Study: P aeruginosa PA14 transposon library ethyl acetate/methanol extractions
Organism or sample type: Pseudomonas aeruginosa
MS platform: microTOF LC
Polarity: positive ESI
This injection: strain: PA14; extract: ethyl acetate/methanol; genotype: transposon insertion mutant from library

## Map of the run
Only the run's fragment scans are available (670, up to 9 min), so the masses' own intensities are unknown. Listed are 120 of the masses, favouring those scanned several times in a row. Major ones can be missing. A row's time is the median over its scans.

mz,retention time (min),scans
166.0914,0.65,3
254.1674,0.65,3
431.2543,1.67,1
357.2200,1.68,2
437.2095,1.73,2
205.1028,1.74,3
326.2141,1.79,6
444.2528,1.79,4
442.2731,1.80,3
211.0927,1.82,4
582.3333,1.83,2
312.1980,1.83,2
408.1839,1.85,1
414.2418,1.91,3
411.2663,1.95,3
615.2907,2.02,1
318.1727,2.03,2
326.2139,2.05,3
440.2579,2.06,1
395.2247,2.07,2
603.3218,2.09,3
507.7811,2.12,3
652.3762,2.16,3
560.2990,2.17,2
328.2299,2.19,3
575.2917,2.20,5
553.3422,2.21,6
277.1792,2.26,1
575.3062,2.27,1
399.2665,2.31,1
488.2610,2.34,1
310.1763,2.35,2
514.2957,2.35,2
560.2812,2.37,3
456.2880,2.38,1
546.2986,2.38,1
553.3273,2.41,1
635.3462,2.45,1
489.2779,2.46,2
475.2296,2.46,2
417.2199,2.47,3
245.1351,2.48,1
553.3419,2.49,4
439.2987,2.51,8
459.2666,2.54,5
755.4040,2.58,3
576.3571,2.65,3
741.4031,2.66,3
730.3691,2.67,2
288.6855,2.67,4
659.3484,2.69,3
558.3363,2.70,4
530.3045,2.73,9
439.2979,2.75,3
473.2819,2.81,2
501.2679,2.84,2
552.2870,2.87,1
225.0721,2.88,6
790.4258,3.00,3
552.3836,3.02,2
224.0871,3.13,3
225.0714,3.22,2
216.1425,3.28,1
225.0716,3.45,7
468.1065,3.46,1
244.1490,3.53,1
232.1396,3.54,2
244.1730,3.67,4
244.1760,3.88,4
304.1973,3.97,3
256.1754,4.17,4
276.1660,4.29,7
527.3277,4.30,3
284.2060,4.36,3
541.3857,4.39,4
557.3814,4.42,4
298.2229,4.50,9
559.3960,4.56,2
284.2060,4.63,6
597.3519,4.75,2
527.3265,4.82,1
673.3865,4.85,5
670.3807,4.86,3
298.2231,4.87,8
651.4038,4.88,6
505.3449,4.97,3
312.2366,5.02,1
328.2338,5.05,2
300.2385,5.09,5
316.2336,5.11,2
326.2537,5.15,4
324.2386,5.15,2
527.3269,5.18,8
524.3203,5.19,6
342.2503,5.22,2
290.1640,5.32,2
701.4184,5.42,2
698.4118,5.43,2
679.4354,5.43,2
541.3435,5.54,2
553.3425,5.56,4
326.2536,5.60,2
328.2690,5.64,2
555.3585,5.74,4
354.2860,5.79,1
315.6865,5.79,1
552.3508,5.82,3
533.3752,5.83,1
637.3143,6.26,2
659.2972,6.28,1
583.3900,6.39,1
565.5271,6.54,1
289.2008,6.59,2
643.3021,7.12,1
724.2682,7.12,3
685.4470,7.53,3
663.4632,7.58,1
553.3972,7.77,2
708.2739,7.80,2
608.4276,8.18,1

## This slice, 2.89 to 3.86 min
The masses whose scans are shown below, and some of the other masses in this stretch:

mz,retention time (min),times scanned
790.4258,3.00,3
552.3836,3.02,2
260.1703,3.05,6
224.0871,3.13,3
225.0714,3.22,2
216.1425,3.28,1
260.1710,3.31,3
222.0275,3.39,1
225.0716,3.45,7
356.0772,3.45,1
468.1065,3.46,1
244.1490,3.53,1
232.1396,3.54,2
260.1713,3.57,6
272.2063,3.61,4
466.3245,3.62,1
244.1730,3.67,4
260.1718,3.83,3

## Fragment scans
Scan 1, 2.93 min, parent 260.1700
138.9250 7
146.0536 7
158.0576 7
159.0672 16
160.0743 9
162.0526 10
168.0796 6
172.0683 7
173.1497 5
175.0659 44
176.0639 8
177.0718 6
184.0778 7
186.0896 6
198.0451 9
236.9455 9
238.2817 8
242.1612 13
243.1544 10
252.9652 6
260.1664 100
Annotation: Probably not a sample metabolite as such: calcium adduct ion, CaC15H26N+. A better scan would help confirm this. Confidence 0.71.

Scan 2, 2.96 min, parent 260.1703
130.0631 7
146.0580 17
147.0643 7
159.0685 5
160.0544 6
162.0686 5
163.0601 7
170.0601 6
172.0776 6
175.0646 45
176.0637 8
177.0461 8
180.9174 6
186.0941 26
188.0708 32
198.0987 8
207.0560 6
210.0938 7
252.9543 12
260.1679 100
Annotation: Probably not a sample metabolite as such: calcium adduct ion, CaC15H26N+. A better scan would help confirm this. Confidence 0.67.

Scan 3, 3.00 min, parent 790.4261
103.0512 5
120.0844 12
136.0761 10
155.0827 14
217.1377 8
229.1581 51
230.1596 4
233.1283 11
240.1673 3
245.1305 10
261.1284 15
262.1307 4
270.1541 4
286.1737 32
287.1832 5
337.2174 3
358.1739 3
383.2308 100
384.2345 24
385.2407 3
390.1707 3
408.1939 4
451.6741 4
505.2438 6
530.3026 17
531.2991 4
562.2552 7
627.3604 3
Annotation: [M+H]+ of C41H55N7O9; probably CCC(C)C(NC(=O)C1CCCN1C(=O)CNC(=O)C1CCCN1C(=O)C(Cc1ccccc1)NC(=O)C1CCCN1C(=O)C(N)Cc1ccc(O)cc1)C(=O)O or a near isomer. Confidence 0.70.
Peaks:
  103.0512: C3H7N2O2+
  136.0761: C8H10NO+
  155.0827: C7H11N2O2+
  229.1581: C16H21O+
  233.1283: C13H17N2O2+

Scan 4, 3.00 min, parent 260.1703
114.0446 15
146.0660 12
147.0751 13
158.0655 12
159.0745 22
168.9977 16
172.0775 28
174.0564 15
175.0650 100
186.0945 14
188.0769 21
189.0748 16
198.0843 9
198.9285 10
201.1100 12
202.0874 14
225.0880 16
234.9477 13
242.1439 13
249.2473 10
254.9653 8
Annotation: Probably not a sample metabolite as such: calcium adduct ion, CaC15H26N+. A better scan would help confirm this. Confidence 0.66.

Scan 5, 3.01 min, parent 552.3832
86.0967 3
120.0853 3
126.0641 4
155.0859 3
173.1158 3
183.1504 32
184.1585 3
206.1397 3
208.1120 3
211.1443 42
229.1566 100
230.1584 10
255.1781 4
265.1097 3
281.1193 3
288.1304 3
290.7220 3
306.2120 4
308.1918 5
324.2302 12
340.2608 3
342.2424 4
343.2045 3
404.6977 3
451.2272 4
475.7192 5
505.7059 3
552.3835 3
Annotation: C28H50N5O6+; most likely C28H49N5O6 as [M+H]+. No structure assigned. Confidence 0.77.
Candidates for C28H49N5O6 [M+H]+, with the chance of each:
  CC(C)CC(N)C(=O)N1CCCC1C(=O)NC(CC(C)C)C(=O)N1CCCC1C(=O)NC(CC(C)C)C(=O)O (15%)
  CCC(C)C(N)C(=O)N1CCCC1C(=O)NC(C(=O)N1CCCC1C(=O)NC(C(=O)O)C(C)CC)C(C)CC (in silico) (3%)
  not listed (82%)
Peaks:
  183.1504: C10H19N2O+
  211.1443: C11H19N2O2+
  308.1918: C11H26N5O5+
  324.2302: C17H30N3O3+

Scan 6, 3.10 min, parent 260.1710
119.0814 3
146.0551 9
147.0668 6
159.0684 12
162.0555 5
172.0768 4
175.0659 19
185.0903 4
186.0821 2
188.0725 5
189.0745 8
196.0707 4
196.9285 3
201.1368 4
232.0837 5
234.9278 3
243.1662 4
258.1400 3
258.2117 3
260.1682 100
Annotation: Probably not a sample metabolite as such: calcium adduct ion, CaC15H26N+. A better scan would help confirm this. Confidence 0.68.

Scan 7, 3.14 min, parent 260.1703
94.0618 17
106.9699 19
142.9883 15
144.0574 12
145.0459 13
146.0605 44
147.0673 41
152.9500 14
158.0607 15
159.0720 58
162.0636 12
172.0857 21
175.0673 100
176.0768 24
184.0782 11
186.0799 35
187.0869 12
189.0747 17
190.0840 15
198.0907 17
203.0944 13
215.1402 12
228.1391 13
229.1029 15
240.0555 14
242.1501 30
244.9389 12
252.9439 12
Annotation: Probably not a sample metabolite as such: calcium adduct ion, CaC15H26N+. A better scan would help confirm this. Confidence 0.67.

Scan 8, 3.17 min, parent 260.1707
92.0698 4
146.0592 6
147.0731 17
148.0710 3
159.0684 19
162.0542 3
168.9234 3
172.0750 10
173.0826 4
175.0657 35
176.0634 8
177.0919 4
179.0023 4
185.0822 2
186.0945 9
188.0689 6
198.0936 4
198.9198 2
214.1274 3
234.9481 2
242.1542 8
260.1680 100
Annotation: Probably not a sample metabolite as such: calcium adduct ion, CaC15H26N+. A better scan would help confirm this. Confidence 0.68.

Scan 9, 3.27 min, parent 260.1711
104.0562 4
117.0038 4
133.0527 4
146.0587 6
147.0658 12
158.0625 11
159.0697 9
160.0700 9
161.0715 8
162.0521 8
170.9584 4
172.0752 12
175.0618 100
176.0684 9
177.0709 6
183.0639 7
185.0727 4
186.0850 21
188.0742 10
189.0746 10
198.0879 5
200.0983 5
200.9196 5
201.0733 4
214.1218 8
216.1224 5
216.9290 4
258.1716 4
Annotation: Probably not a sample metabolite as such: calcium adduct ion, CaC15H26N+. A better scan would help confirm this. Confidence 0.70.

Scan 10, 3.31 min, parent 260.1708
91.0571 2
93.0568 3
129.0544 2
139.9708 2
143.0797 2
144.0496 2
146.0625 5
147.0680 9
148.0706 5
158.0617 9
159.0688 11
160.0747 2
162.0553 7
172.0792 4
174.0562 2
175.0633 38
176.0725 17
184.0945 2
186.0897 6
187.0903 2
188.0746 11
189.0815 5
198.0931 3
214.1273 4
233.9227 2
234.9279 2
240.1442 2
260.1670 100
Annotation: Probably not a sample metabolite as such: calcium adduct ion, CaC15H26N+. A better scan would help confirm this. Confidence 0.69.

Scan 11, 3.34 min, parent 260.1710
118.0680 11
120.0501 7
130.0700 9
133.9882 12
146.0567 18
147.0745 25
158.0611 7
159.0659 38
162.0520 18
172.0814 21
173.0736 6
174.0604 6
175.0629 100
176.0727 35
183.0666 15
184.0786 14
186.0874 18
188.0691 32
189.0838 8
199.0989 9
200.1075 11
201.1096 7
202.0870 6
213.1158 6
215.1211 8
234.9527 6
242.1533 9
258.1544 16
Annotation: Probably not a sample metabolite as such: calcium adduct ion, CaC15H26N+. A better scan would help confirm this. Confidence 0.71.

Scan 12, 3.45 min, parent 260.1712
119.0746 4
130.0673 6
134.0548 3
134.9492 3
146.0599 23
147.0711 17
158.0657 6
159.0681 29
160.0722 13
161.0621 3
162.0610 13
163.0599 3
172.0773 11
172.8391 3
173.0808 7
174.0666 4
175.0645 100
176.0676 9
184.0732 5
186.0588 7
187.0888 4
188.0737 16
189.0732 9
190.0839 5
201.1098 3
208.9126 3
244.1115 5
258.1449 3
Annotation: Probably not a sample metabolite as such: calcium adduct ion, CaC15H26N+. A better scan would help confirm this. Confidence 0.68.

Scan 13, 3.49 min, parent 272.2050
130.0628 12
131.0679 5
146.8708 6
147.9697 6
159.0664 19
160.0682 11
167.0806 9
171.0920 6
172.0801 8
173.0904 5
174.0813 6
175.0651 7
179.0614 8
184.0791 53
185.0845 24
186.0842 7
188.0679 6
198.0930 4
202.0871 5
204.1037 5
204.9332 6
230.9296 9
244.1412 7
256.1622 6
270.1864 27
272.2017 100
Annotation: C18H26NO+; most likely C18H25NO as [M+H]+. No structure assigned.

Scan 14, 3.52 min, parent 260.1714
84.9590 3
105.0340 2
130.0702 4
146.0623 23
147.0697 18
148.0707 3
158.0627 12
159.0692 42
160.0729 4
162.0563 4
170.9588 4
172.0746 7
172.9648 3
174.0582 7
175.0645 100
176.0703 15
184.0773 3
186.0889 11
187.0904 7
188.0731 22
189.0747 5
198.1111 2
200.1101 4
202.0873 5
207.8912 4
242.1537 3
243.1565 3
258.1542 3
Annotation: Probably not a sample metabolite as such: calcium adduct ion, CaC15H26N+. Confidence 0.82.

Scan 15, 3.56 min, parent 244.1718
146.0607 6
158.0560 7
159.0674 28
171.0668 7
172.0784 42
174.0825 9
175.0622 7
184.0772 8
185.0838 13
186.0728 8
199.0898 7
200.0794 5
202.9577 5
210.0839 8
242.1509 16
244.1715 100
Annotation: Tentative composition C16H22NO+. A better scan would help confirm this.

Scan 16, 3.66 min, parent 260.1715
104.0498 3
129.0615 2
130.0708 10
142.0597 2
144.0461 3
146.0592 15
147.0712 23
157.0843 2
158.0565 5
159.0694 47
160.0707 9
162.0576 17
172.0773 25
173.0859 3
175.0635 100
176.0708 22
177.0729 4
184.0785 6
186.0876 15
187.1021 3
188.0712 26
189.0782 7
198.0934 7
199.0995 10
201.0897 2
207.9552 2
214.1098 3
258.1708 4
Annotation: Probably not a sample metabolite as such: calcium adduct ion, CaC15H26N+. Confidence 0.82.

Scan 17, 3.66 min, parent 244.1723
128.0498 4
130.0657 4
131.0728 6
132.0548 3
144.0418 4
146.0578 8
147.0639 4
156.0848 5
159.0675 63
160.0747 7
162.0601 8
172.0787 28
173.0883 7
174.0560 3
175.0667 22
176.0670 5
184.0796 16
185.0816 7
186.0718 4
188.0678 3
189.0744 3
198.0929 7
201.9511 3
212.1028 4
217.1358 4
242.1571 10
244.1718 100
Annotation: HHQ, CCCCCCCc1cc(=O)c2ccccc2[nH]1; C16H21NO, [M+H]+. No standard was run.

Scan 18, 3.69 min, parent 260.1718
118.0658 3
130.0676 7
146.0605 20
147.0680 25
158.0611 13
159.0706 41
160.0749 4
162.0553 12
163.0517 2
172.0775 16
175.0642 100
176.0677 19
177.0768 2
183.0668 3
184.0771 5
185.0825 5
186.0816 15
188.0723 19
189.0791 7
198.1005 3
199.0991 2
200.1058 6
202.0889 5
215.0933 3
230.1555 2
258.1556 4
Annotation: Probably not a sample metabolite as such: calcium adduct ion, CaC15H26N+. A better scan would help confirm this. Confidence 0.69.

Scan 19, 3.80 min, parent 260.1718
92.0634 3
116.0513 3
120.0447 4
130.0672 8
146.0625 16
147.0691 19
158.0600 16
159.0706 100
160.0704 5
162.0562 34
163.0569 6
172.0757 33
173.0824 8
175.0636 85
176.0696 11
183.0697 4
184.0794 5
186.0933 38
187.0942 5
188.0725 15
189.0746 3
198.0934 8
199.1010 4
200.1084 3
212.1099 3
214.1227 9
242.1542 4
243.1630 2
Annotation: Probably not a sample metabolite as such: calcium adduct ion, CaC15H26N+. Confidence 0.82.

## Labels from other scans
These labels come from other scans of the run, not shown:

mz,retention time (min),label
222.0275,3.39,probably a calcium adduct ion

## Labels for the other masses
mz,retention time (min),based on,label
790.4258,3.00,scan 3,"likely CCC(C)C(NC(=O)C1CCCN1C(=O)CNC(=O)C1CCCN1C(=O)C(Cc1ccccc1)NC(=O)C1CCCN1C(=O)C(N)Cc1ccc(O)cc1)C(=O)O or an isomer, C41H55N7O9 [M+H]+"
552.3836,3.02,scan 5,probably C28H49N5O6 [M+H]+
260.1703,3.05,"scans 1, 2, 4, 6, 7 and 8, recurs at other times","probably a calcium adduct ion (perhaps background, or a peak's tail)"
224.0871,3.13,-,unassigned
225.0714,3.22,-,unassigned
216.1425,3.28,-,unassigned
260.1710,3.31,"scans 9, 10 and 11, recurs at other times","probably a calcium adduct ion (perhaps background, or a peak's tail)"
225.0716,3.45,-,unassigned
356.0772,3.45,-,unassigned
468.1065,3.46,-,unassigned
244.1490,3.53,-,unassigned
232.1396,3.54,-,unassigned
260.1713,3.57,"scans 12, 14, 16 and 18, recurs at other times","probably a calcium adduct ion (perhaps background, or a peak's tail)"
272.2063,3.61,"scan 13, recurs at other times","probably C18H25NO [M+H]+ (perhaps background, or a peak's tail)"
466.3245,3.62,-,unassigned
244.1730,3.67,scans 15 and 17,"likely HHQ, C16H21NO [M+H]+"
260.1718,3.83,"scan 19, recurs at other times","probably a calcium adduct ion (perhaps background, or a peak's tail)"